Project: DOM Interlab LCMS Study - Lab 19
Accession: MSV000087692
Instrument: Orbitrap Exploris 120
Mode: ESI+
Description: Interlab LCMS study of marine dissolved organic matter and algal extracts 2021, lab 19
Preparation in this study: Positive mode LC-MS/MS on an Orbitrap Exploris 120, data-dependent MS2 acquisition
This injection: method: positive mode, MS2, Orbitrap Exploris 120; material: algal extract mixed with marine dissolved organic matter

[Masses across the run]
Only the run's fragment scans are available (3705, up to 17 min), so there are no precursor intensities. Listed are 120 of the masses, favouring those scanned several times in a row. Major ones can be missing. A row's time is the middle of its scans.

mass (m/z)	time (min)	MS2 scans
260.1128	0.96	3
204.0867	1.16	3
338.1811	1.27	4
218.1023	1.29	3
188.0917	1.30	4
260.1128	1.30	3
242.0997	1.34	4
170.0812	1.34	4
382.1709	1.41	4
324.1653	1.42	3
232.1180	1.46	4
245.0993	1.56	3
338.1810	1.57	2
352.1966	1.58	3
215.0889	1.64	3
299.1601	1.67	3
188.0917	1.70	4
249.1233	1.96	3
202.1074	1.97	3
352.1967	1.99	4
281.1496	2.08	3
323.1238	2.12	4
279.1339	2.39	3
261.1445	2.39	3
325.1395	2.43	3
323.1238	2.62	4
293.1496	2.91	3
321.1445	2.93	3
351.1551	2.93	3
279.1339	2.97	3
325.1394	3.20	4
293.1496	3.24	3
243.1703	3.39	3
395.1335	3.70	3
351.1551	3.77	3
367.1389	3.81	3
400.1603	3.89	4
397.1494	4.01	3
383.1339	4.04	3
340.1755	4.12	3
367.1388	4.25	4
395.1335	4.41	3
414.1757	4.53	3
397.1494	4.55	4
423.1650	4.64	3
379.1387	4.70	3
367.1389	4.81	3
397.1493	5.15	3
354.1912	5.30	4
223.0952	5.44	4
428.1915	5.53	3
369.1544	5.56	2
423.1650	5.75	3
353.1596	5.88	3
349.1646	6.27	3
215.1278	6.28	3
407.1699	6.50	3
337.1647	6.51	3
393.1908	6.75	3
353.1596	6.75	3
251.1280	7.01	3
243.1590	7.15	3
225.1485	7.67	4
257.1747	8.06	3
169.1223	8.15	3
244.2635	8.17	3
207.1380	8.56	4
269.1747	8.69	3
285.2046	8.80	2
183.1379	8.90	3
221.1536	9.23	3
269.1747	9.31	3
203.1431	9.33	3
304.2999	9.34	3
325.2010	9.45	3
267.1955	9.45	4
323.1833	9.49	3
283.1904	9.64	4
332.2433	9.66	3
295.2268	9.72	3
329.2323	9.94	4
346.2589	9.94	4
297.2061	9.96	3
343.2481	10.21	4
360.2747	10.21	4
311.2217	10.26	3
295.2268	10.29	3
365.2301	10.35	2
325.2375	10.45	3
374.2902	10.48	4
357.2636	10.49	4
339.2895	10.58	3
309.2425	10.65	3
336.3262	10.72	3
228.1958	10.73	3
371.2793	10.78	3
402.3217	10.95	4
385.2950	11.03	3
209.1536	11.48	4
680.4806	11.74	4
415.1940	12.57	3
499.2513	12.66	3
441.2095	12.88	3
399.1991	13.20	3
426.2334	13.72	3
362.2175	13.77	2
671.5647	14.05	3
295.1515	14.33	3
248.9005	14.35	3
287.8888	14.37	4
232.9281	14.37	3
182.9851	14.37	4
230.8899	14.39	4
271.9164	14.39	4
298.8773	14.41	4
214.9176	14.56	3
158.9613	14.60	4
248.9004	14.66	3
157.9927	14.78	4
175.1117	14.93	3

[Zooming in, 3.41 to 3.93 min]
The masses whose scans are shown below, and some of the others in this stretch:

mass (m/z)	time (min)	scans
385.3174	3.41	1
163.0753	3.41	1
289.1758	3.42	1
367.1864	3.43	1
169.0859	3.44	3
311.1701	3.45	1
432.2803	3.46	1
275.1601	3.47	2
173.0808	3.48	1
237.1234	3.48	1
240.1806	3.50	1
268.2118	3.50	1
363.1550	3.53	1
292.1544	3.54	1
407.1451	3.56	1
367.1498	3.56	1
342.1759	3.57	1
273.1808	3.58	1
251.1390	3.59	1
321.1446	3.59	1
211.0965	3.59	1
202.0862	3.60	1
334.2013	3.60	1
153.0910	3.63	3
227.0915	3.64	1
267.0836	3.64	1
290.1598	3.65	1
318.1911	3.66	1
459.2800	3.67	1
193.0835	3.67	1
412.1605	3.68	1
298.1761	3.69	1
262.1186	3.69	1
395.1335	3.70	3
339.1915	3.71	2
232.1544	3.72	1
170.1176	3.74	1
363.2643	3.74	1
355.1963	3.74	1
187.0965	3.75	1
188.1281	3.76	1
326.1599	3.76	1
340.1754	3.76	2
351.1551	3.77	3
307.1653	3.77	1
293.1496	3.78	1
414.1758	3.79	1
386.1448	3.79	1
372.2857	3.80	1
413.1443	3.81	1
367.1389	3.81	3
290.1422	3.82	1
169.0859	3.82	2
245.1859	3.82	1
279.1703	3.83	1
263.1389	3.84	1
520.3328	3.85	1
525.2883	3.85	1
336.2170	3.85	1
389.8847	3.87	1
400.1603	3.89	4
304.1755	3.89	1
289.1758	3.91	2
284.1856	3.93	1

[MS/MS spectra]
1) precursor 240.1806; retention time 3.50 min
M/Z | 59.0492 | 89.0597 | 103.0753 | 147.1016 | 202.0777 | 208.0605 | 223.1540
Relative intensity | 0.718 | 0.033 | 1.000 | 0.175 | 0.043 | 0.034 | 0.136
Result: C10H22O5, seen as [M+NH4]+; assigned to Tetraglyme, COCCOCCOCCOCCOC. (p = 0.99). Likely class: Organooxygen compounds.
Candidates for C10H22O5 [M+NH4]+, with the chance of each:
Tetraglyme, COCCOCCOCCOCCOC (0.99)
not listed (0.01)
Peak formulas, by exact mass:
223.1540 C10H23O5+ (NH3 lost)
147.1016 C7H15O3+ from *CCOCCOCCOC
103.0753 C5H11O2+ from *CCOCCOC
59.0492 C3H7O+

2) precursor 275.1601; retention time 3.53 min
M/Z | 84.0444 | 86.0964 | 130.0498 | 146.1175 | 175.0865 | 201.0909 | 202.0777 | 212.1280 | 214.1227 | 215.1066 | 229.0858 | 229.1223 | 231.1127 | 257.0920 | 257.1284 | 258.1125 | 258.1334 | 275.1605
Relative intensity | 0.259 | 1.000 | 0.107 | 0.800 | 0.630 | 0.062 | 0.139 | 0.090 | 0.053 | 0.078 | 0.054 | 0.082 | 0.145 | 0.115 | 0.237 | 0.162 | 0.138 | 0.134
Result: C12H23N2O5+; most likely C12H22N2O5 as [M+H]+. No structure assigned. (p = 0.97). Likely class: Carboxylic acids and derivatives.
Peak formulas, by exact mass:
275.1605 precursor
258.1334 C12H20NO5+ (NH3 lost)
212.1280 C11H18NO3+ (CH5NO2 lost)
175.0865 C10H11N2O+
146.1175 C7H16NO2+
130.0498 C5H8NO3+
86.0964 C5H12N+
84.0444 C4H6NO+

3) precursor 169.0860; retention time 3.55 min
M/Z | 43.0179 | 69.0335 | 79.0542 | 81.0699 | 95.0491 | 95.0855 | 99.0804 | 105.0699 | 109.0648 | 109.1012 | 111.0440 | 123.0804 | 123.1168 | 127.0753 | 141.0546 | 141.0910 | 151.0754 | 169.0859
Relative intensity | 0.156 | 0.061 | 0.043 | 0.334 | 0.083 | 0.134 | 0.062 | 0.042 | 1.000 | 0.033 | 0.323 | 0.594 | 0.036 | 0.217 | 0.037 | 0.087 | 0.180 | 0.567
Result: Ion formula C9H13O3+; adduct and structure open. (p = 1.00).
Peak formulas, by exact mass:
169.0859 precursor
151.0754 C9H11O2+ (H2O lost)
141.0910 C8H13O2+ (CO lost)
127.0753 C7H11O2+ (C2H2O lost)
111.0440 C6H7O2+ (C3H6O lost)
109.0648 C7H9O+ (C2H4O2 lost)
105.0699 C8H9+ (CH2O2 + H2O lost)
99.0804 C6H11O+ (C3H2O2 lost)
95.0855 C7H11+ (C2H2O3 lost)
95.0491 C6H7O+ (C3H6O2 lost)
81.0699 C6H9+ (C3H4O3 lost)
79.0542 C6H7+ (C3H6O3 lost)
69.0335 C4H5O+
43.0179 C2H3O+

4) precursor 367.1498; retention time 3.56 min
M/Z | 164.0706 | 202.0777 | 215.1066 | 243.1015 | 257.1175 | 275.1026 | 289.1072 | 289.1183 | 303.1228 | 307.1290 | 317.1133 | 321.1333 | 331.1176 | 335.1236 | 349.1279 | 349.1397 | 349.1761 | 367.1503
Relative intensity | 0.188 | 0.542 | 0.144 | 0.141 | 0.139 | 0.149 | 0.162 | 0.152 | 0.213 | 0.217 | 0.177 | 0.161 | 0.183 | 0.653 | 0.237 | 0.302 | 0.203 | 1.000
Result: C17H23N2O7+; most likely C17H22N2O7 as [M+H]+. No structure assigned. This scan alone may not settle the call. (p = 0.77).
Peak formulas, by exact mass:
367.1503 precursor
349.1397 C17H21N2O6+ (H2O lost)
335.1236 C16H19N2O6+ (CH4O lost)
317.1133 C16H17N2O5+
307.1290 C15H19N2O5+ (C2H4O2 lost)
289.1183 C15H17N2O4+ (C2H6O3 lost)
289.1072 C16H17O5+ (CH6N2O2 lost)
275.1026 C14H15N2O4+ (C3H8O3 lost)
257.1175 C16H17O3+
243.1015 C15H15O3+
215.1066 C14H15O2+
164.0706 C9H10NO2+

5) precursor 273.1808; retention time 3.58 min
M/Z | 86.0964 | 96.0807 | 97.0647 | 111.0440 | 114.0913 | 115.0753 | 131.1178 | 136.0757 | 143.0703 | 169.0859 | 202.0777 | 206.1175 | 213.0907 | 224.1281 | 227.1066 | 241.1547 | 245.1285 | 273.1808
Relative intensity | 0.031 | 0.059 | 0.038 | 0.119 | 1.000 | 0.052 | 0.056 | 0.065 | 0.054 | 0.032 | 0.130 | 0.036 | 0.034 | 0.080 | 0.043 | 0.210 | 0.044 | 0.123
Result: C13H25N2O4+; most likely C13H24N2O4 as [M+H]+. No structure assigned. (p = 0.95). Likely class: Fatty Acyls.
Candidates for C13H24N2O4 [M+H]+, with the chance of each:
NC(=O)CCCCCNC(=O)CCCCCC(=O)O (in silico) (0.07)
COC(=O)CCCCC(=O)NCCCCCC(N)=O (in silico) (0.05)
not listed (0.88)
Peak formulas, by exact mass:
273.1808 precursor
241.1547 C12H21N2O3+ (CH4O lost)
224.1281 C12H18NO3+
143.0703 C7H11O3+
136.0757 C8H10NO+
131.1178 C6H15N2O+
115.0753 C6H11O2+
114.0913 C6H12NO+
111.0440 C6H7O2+
96.0807 C6H10N+

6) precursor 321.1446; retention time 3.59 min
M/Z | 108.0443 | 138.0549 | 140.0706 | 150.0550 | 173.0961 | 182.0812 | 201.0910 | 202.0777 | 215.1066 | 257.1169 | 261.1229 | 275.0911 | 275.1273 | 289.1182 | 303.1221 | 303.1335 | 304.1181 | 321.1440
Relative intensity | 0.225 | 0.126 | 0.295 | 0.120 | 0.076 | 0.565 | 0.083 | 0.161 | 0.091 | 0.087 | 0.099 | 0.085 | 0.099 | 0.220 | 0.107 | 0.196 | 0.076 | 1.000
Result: Ion formula C16H21N2O5+; adduct and structure open. (p = 0.97).
Peak formulas, by exact mass:
321.1440 precursor
304.1181 C16H18NO5+ (NH3 lost)
303.1335 C16H19N2O4+ (H2O lost)
289.1182 C15H17N2O4+ (CH4O lost)
275.0911 C15H15O5+ (CH6N2 lost)
261.1229 C14H17N2O3+ (C2H4O2 lost)
215.1066 C14H15O2+
201.0910 C13H13O2+
182.0812 C9H12NO3+
173.0961 C12H13O+
150.0550 C8H8NO2+
140.0706 C7H10NO2+
138.0549 C7H8NO2+
108.0443 C6H6NO+

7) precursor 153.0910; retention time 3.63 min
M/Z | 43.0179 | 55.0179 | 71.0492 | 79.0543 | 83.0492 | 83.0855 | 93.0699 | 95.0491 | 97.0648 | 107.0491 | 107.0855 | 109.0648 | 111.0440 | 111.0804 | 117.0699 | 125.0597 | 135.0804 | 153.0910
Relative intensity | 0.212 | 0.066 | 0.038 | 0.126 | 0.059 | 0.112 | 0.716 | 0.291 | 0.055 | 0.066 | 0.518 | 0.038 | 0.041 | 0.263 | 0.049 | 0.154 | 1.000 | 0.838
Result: Ion formula C9H13O2+; adduct and structure open. (p = 1.00).
Peak formulas, by exact mass:
153.0910 precursor
135.0804 C9H11O+ (H2O lost)
125.0597 C7H9O2+ (C2H4 lost)
117.0699 C9H9+ (2 H2O lost)
111.0804 C7H11O+ (C2H2O lost)
111.0440 C6H7O2+ (C3H6 lost)
107.0855 C8H11+ (CH2O2 lost)
107.0491 C7H7O+ (C2H6O lost)
97.0648 C6H9O+ (C3H4O lost)
95.0491 C6H7O+ (C3H6O lost)
93.0699 C7H9+ (C2H4O2 lost)
83.0855 C6H11+ (C3H2O2 lost)
83.0492 C5H7O+ (C4H6O lost)
79.0543 C6H7+ (C3H6O2 lost)
55.0179 C3H3O+ (C6H10O lost)
43.0179 C2H3O+

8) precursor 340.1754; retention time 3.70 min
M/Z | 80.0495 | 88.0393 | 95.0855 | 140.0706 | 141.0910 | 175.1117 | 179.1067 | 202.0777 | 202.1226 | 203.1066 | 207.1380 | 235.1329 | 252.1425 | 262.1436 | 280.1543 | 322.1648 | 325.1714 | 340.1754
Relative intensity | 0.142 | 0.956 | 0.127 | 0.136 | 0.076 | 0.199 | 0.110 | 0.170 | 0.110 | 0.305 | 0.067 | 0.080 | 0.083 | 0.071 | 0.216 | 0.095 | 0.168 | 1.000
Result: C17H26NO6+; most likely C17H25NO6 as [M+H]+. No structure assigned. (p = 0.86).
Peak formulas, by exact mass:
340.1754 precursor
322.1648 C17H24NO5+ (H2O lost)
280.1543 C15H22NO4+ (C2H4O2 lost)
262.1436 C15H20NO3+ (C2H6O3 lost)
235.1329 C14H19O3+
207.1380 C13H19O2+
203.1066 C13H15O2+
202.1226 C13H16NO+
179.1067 C11H15O2+
175.1117 C12H15O+
141.0910 C8H13O2+
140.0706 C7H10NO2+
95.0855 C7H11+
88.0393 C3H6NO2+
80.0495 C5H6N+

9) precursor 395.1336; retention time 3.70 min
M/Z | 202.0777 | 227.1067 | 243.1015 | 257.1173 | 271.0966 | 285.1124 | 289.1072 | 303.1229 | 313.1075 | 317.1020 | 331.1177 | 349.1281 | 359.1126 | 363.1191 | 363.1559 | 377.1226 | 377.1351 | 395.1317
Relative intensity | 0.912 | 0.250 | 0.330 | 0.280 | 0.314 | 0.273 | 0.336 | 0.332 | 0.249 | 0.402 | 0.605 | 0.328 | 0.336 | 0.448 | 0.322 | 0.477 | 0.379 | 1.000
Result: Ion formula C19H23O9+; adduct and structure open. (p = 0.99).
Peak formulas, by exact mass:
395.1317 precursor
377.1226 C19H21O8+ (H2O lost)
359.1126 C19H19O7+ (2 H2O lost)
349.1281 C18H21O7+ (CH2O2 lost)
331.1177 C18H19O6+ (CH2O2 + H2O lost)
317.1020 C17H17O6+ (C2H6O3 lost)
313.1075 C18H17O5+
303.1229 C17H19O5+ (C2H4O4 lost)
289.1072 C16H17O5+
285.1124 C17H17O4+
271.0966 C16H15O4+
257.1173 C16H17O3+
243.1015 C15H15O3+
227.1067 C15H15O2+

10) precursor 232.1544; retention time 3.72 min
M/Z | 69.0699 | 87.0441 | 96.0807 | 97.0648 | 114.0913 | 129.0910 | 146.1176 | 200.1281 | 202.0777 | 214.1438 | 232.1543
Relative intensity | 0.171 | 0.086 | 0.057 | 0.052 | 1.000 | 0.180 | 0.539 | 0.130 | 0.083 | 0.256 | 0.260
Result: Ion formula C11H22NO4+; adduct and structure open. (p = 1.00). Likely class: Fatty Acyls.
Peak formulas, by exact mass:
232.1543 precursor
214.1438 C11H20NO3+ (H2O lost)
200.1281 C10H18NO3+ (CH4O lost)
146.1176 C7H16NO2+ (C4H6O2 lost)
129.0910 C7H13O2+
114.0913 C6H12NO+
97.0648 C6H9O+
96.0807 C6H10N+
87.0441 C4H7O2+
69.0699 C5H9+

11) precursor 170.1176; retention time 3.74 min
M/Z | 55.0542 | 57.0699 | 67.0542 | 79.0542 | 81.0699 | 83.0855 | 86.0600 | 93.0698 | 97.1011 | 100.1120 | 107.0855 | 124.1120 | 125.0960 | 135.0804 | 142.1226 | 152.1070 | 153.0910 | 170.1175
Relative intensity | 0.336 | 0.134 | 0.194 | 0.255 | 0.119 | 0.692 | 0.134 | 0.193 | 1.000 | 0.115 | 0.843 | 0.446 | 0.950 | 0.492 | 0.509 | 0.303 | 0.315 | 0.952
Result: Ion formula C9H16NO2+; adduct and structure open. (p = 1.00).
Peak formulas, by exact mass:
170.1175 precursor
153.0910 C9H13O2+ (NH3 lost)
152.1070 C9H14NO+ (H2O lost)
142.1226 C8H16NO+ (CO lost)
135.0804 C9H11O+ (H2O + NH3 lost)
125.0960 C8H13O+ (CH3NO lost)
124.1120 C8H14N+ (CH2O2 lost)
107.0855 C8H11+ (CH5NO2 lost)
100.1120 C6H14N+ (C3H2O2 lost)
97.1011 C7H13+ (C2H3NO2 lost)
93.0698 C7H9+ (C2H7NO2 lost)
86.0600 C4H8NO+ (C5H8O lost)
83.0855 C6H11+ (C3H5NO2 lost)
81.0699 C6H9+ (C3H7NO2 lost)
79.0542 C6H7+ (C3H9NO2 lost)
67.0542 C5H7+
57.0699 C4H9+
55.0542 C4H7+

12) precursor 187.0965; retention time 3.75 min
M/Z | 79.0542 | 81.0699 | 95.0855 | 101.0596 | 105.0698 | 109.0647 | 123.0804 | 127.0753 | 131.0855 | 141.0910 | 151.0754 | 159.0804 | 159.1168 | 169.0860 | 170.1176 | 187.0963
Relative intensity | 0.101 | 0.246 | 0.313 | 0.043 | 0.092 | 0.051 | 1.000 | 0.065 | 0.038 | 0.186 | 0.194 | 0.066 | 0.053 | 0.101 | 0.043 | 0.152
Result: C9H15O4+; most likely C9H14O4 as [M+H]+. No structure assigned. (p = 0.87).
Peak formulas, by exact mass:
187.0963 precursor
169.0860 C9H13O3+ (H2O lost)
151.0754 C9H11O2+ (2 H2O lost)
141.0910 C8H13O2+ (CH2O2 lost)
127.0753 C7H11O2+ (C2H4O2 lost)
109.0647 C7H9O+ (C2H6O3 lost)
105.0698 C8H9+
101.0596 C5H9O2+ (C4H6O2 lost)
95.0855 C7H11+ (C2H4O4 lost)
81.0699 C6H9+
79.0542 C6H7+

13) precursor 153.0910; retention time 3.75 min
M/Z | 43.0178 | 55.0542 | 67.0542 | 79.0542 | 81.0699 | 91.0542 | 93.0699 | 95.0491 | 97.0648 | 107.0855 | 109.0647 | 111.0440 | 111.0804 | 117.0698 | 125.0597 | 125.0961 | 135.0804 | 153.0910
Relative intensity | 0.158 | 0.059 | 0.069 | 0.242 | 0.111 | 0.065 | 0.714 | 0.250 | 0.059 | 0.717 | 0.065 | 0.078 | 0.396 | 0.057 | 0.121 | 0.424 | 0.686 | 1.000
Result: Ion formula C9H13O2+; adduct and structure open. May be an in-source fragment. (p = 1.00).
Peak formulas, by exact mass:
153.0910 precursor
135.0804 C9H11O+ (H2O lost)
125.0961 C8H13O+ (CO lost)
125.0597 C7H9O2+ (C2H4 lost)
117.0698 C9H9+ (2 H2O lost)
111.0804 C7H11O+ (C2H2O lost)
111.0440 C6H7O2+ (C3H6 lost)
109.0647 C7H9O+ (C2H4O lost)
107.0855 C8H11+ (CH2O2 lost)
97.0648 C6H9O+ (C3H4O lost)
95.0491 C6H7O+ (C3H6O lost)
93.0699 C7H9+ (C2H4O2 lost)
91.0542 C7H7+ (C2H6O2 lost)
81.0699 C6H9+ (C3H4O2 lost)
79.0542 C6H7+ (C3H6O2 lost)
67.0542 C5H7+ (C4H6O2 lost)
55.0542 C4H7+ (C5H6O2 lost)
43.0178 C2H3O+

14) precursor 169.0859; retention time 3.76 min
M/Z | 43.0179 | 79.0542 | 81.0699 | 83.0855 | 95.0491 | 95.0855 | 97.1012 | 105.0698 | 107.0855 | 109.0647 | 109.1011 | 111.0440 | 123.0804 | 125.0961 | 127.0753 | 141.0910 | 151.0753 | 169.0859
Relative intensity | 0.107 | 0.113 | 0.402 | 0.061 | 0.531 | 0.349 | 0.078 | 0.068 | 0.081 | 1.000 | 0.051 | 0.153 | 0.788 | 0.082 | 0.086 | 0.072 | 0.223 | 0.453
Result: Ion formula C9H13O3+; adduct and structure open. (p = 1.00).
Peak formulas, by exact mass:
169.0859 precursor
151.0753 C9H11O2+ (H2O lost)
141.0910 C8H13O2+ (CO lost)
127.0753 C7H11O2+ (C2H2O lost)
125.0961 C8H13O+ (CO2 lost)
111.0440 C6H7O2+ (C3H6O lost)
109.0647 C7H9O+ (C2H4O2 lost)
107.0855 C8H11+ (CH2O3 lost)
105.0698 C8H9+ (CH2O2 + H2O lost)
97.1012 C7H13+ (C2O3 lost)
95.0855 C7H11+ (C2H2O3 lost)
95.0491 C6H7O+ (C3H6O2 lost)
83.0855 C6H11+ (C3H2O3 lost)
81.0699 C6H9+ (C3H4O3 lost)
79.0542 C6H7+ (C3H6O3 lost)
43.0179 C2H3O+

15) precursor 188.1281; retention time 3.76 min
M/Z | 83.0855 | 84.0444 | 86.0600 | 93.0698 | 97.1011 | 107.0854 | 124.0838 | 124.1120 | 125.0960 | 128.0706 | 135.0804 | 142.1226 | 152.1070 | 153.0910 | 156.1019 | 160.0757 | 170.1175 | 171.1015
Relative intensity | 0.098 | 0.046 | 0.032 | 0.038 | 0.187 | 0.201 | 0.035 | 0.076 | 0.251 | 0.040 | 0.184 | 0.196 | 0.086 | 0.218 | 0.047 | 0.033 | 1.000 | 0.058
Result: [M+H]+ of C9H17NO3; best candidate, uncertain: 9-amino-9-oxononanoic acid, NC(=O)CCCCCCCC(=O)O. (p = 0.52). Likely class: Fatty Acyls.
Candidates for C9H17NO3 [M+H]+, with the chance of each:
9-amino-9-oxononanoic acid, NC(=O)CCCCCCCC(=O)O (0.52)
8-amino-7-oxononanoic acid, CC(N)C(=O)CCCCCC(=O)O (0.07)
8-amino-2-methyl-8-oxooctanoic acid, CC(CCCCCC(N)=O)C(=O)O (0.05)
not listed (0.36)
Peak formulas, by exact mass:
171.1015 C9H15O3+ (NH3 lost)
170.1175 C9H16NO2+ (H2O lost)
156.1019 C8H14NO2+ (CH4O lost)
153.0910 C9H13O2+ (H2O + NH3 lost)
152.1070 C9H14NO+ (2 H2O lost)
142.1226 C8H16NO+ (CH2O2 lost)
135.0804 C9H11O+ (2 H2O + NH3 lost)
128.0706 C6H10NO2+ (C3H8O lost)
125.0960 C8H13O+ (CH5NO2 lost)
124.1120 C8H14N+ (CH2O2 + H2O lost)
107.0854 C8H11+
97.1011 C7H13+ (C2H5NO3 lost)
84.0444 C4H6NO+
83.0855 C6H11+

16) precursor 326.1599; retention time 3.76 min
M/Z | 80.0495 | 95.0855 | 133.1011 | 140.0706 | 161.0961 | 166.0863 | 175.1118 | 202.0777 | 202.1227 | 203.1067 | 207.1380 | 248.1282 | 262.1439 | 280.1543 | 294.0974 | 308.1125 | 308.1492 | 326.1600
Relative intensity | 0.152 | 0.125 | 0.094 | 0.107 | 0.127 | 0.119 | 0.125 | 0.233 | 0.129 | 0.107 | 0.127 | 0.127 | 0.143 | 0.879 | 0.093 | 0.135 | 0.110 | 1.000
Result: C16H24NO6+; most likely C16H23NO6 as [M+H]+. No structure assigned. (p = 0.96). Likely class: Carboxylic acids and derivatives.
Candidates for C16H23NO6 [M+H]+, with the chance of each:
COC(=O)CC1C(C(C)=CC=CC(C)C(=O)O)CNC1C(=O)O (in silico) (0.09)
CC(=CC=CC(C)(C)C(=O)O)C1CNC(C(=O)O)C1CC(=O)O (0.06)
COC(=O)C(C)C=CC=C(C)C1CNC(C(=O)O)C1CC(=O)O (in silico) (0.03)
not listed (0.82)
Peak formulas, by exact mass:
326.1600 precursor
308.1492 C16H22NO5+ (H2O lost)
280.1543 C15H22NO4+ (CH2O2 lost)
262.1439 C15H20NO3+ (CH2O2 + H2O lost)
248.1282 C14H18NO3+ (C2H6O3 lost)
207.1380 C13H19O2+
203.1067 C13H15O2+
202.1227 C13H16NO+
175.1118 C12H15O+
166.0863 C9H12NO2+
161.0961 C11H13O+
140.0706 C7H10NO2+
133.1011 C10H13+
95.0855 C7H11+
80.0495 C5H6N+

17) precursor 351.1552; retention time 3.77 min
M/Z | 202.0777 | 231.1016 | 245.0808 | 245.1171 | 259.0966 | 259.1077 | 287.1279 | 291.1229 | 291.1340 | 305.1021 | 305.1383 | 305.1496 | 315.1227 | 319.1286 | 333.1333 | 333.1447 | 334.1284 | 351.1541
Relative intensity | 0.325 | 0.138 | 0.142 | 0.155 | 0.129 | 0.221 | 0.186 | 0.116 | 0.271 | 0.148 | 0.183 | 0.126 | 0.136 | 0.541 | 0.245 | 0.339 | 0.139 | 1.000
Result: Ion formula C17H23N2O6+; adduct and structure open. (p = 0.99).
Peak formulas, by exact mass:
351.1541 precursor
334.1284 C17H20NO6+ (NH3 lost)
333.1447 C17H21N2O5+ (H2O lost)
319.1286 C16H19N2O5+ (CH4O lost)
305.1496 C16H21N2O4+ (CH2O2 lost)
305.1021 C16H17O6+ (CH6N2 lost)
291.1340 C15H19N2O4+ (C2H4O2 lost)
291.1229 C16H19O5+ (CH4N2O lost)
259.1077 C14H15N2O3+ (C3H8O3 lost)
259.0966 C15H15O4+ (C2H8N2O2 lost)
245.1171 C15H17O3+
245.0808 C14H13O4+
231.1016 C14H15O3+

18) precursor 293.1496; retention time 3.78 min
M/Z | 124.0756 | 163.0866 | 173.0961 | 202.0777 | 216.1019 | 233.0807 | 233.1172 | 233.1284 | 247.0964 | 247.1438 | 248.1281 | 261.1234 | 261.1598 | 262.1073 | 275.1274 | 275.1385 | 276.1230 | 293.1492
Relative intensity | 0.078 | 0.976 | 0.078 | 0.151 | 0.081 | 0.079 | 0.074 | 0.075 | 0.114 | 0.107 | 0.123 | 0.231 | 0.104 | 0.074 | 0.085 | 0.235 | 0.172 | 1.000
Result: C15H21N2O4+; most likely C15H20N2O4 as [M+H]+. No structure assigned. (p = 0.70).
Peak formulas, by exact mass:
293.1492 precursor
276.1230 C15H18NO4+ (NH3 lost)
275.1385 C15H19N2O3+ (H2O lost)
262.1073 C14H16NO4+ (CH5N lost)
261.1234 C14H17N2O3+ (CH4O lost)
248.1281 C14H18NO3+ (CH3NO lost)
247.1438 C14H19N2O2+ (CH2O2 lost)
247.0964 C14H15O4+ (CH6N2 lost)
233.1284 C13H17N2O2+ (C2H4O2 lost)
233.1172 C14H17O3+ (CH4N2O lost)
233.0807 C13H13O4+ (C2H8N2 lost)
216.1019 C13H14NO2+ (C2H7NO2 lost)
173.0961 C12H13O+
163.0866 C9H11N2O+
124.0756 C7H10NO+

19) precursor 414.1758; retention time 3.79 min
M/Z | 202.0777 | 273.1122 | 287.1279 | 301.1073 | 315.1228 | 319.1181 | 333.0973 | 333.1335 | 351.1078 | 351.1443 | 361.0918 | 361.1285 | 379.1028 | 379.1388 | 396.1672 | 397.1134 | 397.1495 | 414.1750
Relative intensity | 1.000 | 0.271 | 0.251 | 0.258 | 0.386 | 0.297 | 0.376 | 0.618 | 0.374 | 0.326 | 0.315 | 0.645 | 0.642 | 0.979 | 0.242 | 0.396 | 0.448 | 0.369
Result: Ion formula C19H28NO9+; adduct and structure open. (p = 0.99).
Peak formulas, by exact mass:
414.1750 precursor
397.1495 C19H25O9+ (NH3 lost)
379.1388 C19H23O8+ (H2O + NH3 lost)
361.1285 C19H21O7+ (2 H2O + NH3 lost)
351.1443 C18H23O7+ (CH5NO2 lost)
351.1078 C17H19O8+
333.1335 C18H21O6+
333.0973 C17H17O7+
319.1181 C17H19O6+
315.1228 C18H19O5+
301.1073 C17H17O5+
287.1279 C17H19O4+
273.1122 C16H17O4+

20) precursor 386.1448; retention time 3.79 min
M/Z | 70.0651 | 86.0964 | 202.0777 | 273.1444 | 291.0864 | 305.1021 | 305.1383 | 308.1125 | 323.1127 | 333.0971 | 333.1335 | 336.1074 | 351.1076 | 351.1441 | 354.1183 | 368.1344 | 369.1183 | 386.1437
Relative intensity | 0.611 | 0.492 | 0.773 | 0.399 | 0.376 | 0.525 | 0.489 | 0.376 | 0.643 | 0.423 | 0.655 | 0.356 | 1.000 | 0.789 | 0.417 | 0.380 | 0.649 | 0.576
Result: Ion formula C17H24NO9+; adduct and structure open. (p = 0.98).
Peak formulas, by exact mass:
386.1437 precursor
369.1183 C17H21O9+ (NH3 lost)
368.1344 C17H22NO8+ (H2O lost)
354.1183 C16H20NO8+ (CH4O lost)
351.1076 C17H19O8+ (H2O + NH3 lost)
336.1074 C16H18NO7+
333.0971 C17H17O7+ (2 H2O + NH3 lost)
323.1127 C16H19O7+ (CH5NO2 lost)
308.1125 C15H18NO6+ (C2H6O3 lost)
305.1021 C16H17O6+
291.0864 C15H15O6+

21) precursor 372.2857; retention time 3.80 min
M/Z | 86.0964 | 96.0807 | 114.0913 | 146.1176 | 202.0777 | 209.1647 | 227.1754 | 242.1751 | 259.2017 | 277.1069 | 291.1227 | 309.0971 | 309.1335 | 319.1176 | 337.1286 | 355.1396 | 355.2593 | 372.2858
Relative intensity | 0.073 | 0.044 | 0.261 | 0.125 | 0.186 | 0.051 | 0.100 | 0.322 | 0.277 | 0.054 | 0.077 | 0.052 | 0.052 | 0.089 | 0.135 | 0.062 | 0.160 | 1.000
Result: C19H38N3O4+; most likely C19H37N3O4 as [M+H]+. No structure assigned. (p = 0.93). Likely class: Fatty Acyls.
Candidates for C19H37N3O4 [M+H]+, with the chance of each:
COC(=O)CCCCCNC(=O)CCCCCNC(=O)CCCCCN (in silico) (0.17)
not listed (0.83)
Peak formulas, by exact mass:
372.2858 precursor
355.2593 C19H35N2O4+ (NH3 lost)
259.2017 C13H27N2O3+
242.1751 C13H24NO3+
227.1754 C12H23N2O2+
209.1647 C12H21N2O+
146.1176 C7H16NO2+
114.0913 C6H12NO+
96.0807 C6H10N+
86.0964 C5H12N+

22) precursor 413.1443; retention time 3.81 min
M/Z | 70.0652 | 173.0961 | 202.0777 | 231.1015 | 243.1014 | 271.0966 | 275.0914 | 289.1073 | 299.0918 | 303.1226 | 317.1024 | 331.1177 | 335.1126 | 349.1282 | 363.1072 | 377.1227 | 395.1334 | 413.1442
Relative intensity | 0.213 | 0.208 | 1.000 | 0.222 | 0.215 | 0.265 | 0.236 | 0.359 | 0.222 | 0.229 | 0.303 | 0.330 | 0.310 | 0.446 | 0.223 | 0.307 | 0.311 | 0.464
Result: Level 4: C19H24O10 | [M+H]+.
Peak formulas, by exact mass:
413.1442 precursor
395.1334 C19H23O9+ (H2O lost)
377.1227 C19H21O8+ (2 H2O lost)
363.1072 C18H19O8+
349.1282 C18H21O7+ (CH2O2 + H2O lost)
335.1126 C17H19O7+ (C2H6O3 lost)
331.1177 C18H19O6+
317.1024 C17H17O6+
303.1226 C17H19O5+
299.0918 C17H15O5+
289.1073 C16H17O5+
275.0914 C15H15O5+
271.0966 C16H15O4+
243.1014 C15H15O3+
231.1015 C14H15O3+
173.0961 C12H13O+

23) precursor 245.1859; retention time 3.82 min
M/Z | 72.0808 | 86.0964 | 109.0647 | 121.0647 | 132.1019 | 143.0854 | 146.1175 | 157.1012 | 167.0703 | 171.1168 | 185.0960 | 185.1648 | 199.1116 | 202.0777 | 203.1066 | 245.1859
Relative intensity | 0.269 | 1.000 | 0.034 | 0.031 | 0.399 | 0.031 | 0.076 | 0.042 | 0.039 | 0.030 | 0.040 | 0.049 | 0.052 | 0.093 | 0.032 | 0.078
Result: C12H25N2O3+; most likely C12H24N2O3 as [M+H]+. No structure assigned. (p = 0.94). Likely class: Carboxylic acids and derivatives.
Candidates for C12H24N2O3 [M+H]+, with the chance of each:
Leucylleucine, CC(C)CC(N)C(=O)NC(CC(C)C)C(=O)O (0.14)
H-Leu-Ile-OH, CCC(C)C(NC(=O)C(N)CC(C)C)C(=O)O (0.03)
not listed (0.83)
Peak formulas, by exact mass:
245.1859 precursor
185.1648 C10H21N2O+ (C2H4O2 lost)
146.1175 C7H16NO2+ (C5H9NO lost)
132.1019 C6H14NO2+
86.0964 C5H12N+
72.0808 C4H10N+

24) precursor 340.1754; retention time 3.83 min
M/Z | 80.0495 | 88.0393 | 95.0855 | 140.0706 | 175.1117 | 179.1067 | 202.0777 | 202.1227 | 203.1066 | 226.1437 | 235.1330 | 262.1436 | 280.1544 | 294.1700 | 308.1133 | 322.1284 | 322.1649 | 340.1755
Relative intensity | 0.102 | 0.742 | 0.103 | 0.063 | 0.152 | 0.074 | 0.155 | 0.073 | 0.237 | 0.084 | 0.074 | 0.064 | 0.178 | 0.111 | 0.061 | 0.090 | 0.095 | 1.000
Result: C17H26NO6+; most likely C17H25NO6 as [M+H]+. No structure assigned. (p = 0.85).
Peak formulas, by exact mass:
340.1755 precursor
322.1649 C17H24NO5+ (H2O lost)
294.1700 C16H24NO4+ (CH2O2 lost)
280.1544 C15H22NO4+ (C2H4O2 lost)
262.1436 C15H20NO3+ (C2H6O3 lost)
235.1330 C14H19O3+
226.1437 C12H20NO3+
203.1066 C13H15O2+
202.1227 C13H16NO+
179.1067 C11H15O2+
175.1117 C12H15O+
140.0706 C7H10NO2+
95.0855 C7H11+
88.0393 C3H6NO2+
80.0495 C5H6N+

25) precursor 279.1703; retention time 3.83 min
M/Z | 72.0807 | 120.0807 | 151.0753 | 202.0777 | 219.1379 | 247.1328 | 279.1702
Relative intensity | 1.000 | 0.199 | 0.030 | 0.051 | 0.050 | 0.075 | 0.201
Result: C15H23N2O3+; most likely C15H22N2O3 as [M+H]+. No structure assigned. (p = 0.93).
Peak formulas, by exact mass:
279.1702 precursor
219.1379 C14H19O2+ (CH4N2O lost)
120.0807 C8H10N+
72.0807 C4H10N+

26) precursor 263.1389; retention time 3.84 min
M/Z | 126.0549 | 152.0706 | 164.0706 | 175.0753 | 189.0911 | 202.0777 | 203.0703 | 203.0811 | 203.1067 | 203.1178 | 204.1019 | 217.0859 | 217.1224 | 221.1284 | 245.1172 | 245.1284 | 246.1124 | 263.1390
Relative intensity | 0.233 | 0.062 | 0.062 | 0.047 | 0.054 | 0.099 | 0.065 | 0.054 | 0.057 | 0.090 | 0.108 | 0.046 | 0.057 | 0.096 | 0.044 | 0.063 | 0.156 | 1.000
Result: Ion formula probably C14H19N2O3+. (p = 0.72).
Peak formulas, by exact mass:
263.1390 precursor
246.1124 C14H16NO3+ (NH3 lost)
245.1284 C14H17N2O2+ (H2O lost)
221.1284 C12H17N2O2+ (C2H2O lost)
217.0859 C13H13O3+ (CH6N2 lost)
204.1019 C12H14NO2+ (C2H5NO lost)
203.1178 C12H15N2O+ (C2H4O2 lost)
203.1067 C13H15O2+ (CH4N2O lost)
203.0811 C11H11N2O2+ (C3H8O lost)
203.0703 C12H11O3+ (C2H8N2 lost)
189.0911 C12H13O2+ (C2H6N2O lost)
175.0753 C11H11O2+ (C3H8N2O lost)
164.0706 C9H10NO2+ (C5H9NO lost)
152.0706 C8H10NO2+
126.0549 C6H8NO2+

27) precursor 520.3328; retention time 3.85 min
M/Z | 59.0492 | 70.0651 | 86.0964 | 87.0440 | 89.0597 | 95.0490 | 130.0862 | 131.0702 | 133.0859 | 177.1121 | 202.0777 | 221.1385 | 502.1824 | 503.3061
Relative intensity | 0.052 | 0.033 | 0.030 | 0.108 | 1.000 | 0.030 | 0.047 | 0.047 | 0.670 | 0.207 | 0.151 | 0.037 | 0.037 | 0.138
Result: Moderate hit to undecaethylene glycol, OCCOCCOCCOCCOCCOCCOCCOCCOCCOCCOCCO; C22H46O12 as [M+NH4]+. The formula is firmer than the structure.
Peak formulas, by exact mass:
503.3061 C22H47O12+ (NH3 lost)
221.1385 C10H21O5+
177.1121 C8H17O4+
133.0859 C6H13O3+
131.0702 C6H11O3+
89.0597 C4H9O2+
87.0440 C4H7O2+

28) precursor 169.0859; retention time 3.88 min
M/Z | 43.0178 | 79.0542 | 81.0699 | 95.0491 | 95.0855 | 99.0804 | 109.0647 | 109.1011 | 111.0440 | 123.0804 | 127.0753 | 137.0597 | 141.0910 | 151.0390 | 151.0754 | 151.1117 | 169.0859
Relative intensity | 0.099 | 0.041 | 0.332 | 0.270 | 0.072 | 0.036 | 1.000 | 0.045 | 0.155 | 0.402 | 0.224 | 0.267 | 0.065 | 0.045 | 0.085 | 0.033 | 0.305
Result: Ion formula C9H13O3+; adduct and structure open. (p = 1.00).
Peak formulas, by exact mass:
169.0859 precursor
151.0754 C9H11O2+ (H2O lost)
141.0910 C8H13O2+ (CO lost)
137.0597 C8H9O2+ (CH4O lost)
127.0753 C7H11O2+ (C2H2O lost)
111.0440 C6H7O2+ (C3H6O lost)
109.0647 C7H9O+ (C2H4O2 lost)
95.0855 C7H11+ (C2H2O3 lost)
95.0491 C6H7O+ (C3H6O2 lost)
81.0699 C6H9+ (C3H4O3 lost)
79.0542 C6H7+ (C3H6O3 lost)
43.0178 C2H3O+

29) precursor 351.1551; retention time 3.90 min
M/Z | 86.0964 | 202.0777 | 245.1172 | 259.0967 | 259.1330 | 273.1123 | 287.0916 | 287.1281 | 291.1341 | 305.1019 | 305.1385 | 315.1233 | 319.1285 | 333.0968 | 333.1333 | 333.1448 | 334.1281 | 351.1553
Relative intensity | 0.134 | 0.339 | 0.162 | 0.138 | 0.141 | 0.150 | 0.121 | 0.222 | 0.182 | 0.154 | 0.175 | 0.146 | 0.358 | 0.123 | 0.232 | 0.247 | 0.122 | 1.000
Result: Ion formula C17H23N2O6+; adduct and structure open. (p = 0.99).
Peak formulas, by exact mass:
351.1553 precursor
334.1281 C17H20NO6+ (NH3 lost)
333.1448 C17H21N2O5+ (H2O lost)
319.1285 C16H19N2O5+ (CH4O lost)
305.1019 C16H17O6+ (CH6N2 lost)
291.1341 C15H19N2O4+ (C2H4O2 lost)
287.0916 C16H15O5+
273.1123 C16H17O4+ (CH6N2O2 lost)
259.1330 C16H19O3+ (CH4N2O3 lost)
259.0967 C15H15O4+ (C2H8N2O2 lost)
245.1172 C15H17O3+
86.0964 C5H12N+

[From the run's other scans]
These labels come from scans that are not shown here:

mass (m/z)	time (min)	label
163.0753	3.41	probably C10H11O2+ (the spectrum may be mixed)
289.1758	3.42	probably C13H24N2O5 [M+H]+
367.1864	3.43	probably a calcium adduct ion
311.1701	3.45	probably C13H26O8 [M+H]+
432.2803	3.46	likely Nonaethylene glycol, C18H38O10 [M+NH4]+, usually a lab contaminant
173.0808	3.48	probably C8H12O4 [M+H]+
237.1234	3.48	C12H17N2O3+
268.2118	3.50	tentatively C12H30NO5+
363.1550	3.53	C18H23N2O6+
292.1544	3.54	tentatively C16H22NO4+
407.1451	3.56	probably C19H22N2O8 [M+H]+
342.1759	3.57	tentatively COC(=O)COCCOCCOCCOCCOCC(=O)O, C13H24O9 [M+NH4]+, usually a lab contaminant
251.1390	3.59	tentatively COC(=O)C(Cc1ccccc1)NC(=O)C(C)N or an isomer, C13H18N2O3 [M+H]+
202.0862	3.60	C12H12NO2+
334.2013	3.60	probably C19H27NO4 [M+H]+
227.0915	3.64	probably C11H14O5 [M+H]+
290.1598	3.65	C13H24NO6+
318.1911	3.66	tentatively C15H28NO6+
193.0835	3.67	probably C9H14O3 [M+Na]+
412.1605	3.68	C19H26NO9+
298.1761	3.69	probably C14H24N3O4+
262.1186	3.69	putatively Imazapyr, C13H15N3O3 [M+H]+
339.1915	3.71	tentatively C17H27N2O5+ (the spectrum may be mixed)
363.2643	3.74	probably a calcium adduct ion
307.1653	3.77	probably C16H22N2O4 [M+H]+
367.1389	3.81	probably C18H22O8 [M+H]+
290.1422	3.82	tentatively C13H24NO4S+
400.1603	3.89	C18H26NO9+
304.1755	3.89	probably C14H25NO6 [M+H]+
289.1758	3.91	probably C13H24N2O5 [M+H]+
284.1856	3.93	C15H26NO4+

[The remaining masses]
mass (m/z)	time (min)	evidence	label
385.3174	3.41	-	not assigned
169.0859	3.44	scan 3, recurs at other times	C9H13O3+ (perhaps background, or a peak's tail)
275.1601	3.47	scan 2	probably C12H22N2O5 [M+H]+
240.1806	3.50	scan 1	Tetraglyme, C10H22O5 [M+NH4]+, usually a lab contaminant
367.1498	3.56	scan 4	probably C17H22N2O7 [M+H]+
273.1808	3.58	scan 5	probably C13H24N2O4 [M+H]+
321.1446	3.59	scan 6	C16H21N2O5+
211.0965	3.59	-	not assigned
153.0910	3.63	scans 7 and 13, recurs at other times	C9H13O2+ (perhaps background, or a peak's tail)
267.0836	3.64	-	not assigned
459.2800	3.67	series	likely an ethoxylated polymer, in a series with steps of C2H4O
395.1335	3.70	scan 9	C19H23O9+
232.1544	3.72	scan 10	C11H22NO4+
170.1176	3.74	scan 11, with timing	probably [M+H-H2O]+ of the molecule that gives 188.1281 (tentatively 9-amino-9-oxononanoic acid)
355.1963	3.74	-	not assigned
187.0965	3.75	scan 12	probably C9H14O4 [M+H]+
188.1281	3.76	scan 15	tentatively 9-amino-9-oxononanoic acid, C9H17NO3 [M+H]+
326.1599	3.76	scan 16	probably C16H23NO6 [M+H]+
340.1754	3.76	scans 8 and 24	probably C17H25NO6 [M+H]+
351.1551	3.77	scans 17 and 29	C17H23N2O6+
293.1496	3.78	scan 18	probably C15H20N2O4 [M+H]+
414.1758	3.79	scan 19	C19H28NO9+
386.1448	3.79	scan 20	C17H24NO9+
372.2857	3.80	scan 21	probably C19H37N3O4 [M+H]+
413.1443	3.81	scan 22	probably C19H24O10 [M+H]+
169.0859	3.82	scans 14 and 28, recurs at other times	C9H13O3+ (perhaps background, or a peak's tail)
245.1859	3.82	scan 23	probably C12H24N2O3 [M+H]+
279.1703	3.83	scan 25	probably C15H22N2O3 [M+H]+
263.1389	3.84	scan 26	tentatively C14H19N2O3+
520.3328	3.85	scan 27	tentatively undecaethylene glycol or an isomer, C22H46O12 [M+NH4]+, usually a lab contaminant
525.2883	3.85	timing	probably [M+Na]+ of the molecule that gives 520.3328 (tentatively undecaethylene glycol or an isomer), usually a lab contaminant
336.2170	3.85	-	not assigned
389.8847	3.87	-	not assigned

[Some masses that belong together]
- At 3.76 min, 2 masses probably come from one molecule, tentatively 9-amino-9-oxononanoic acid (C9H17NO3): 188.1281 [M+H]+ and 170.1176 [M+H-H2O]+.
- At 3.85 min, 2 masses probably come from one molecule, tentatively undecaethylene glycol or an isomer (C22H46O12), usually a lab contaminant: 520.3328 [M+NH4]+ and 525.2883 [M+Na]+.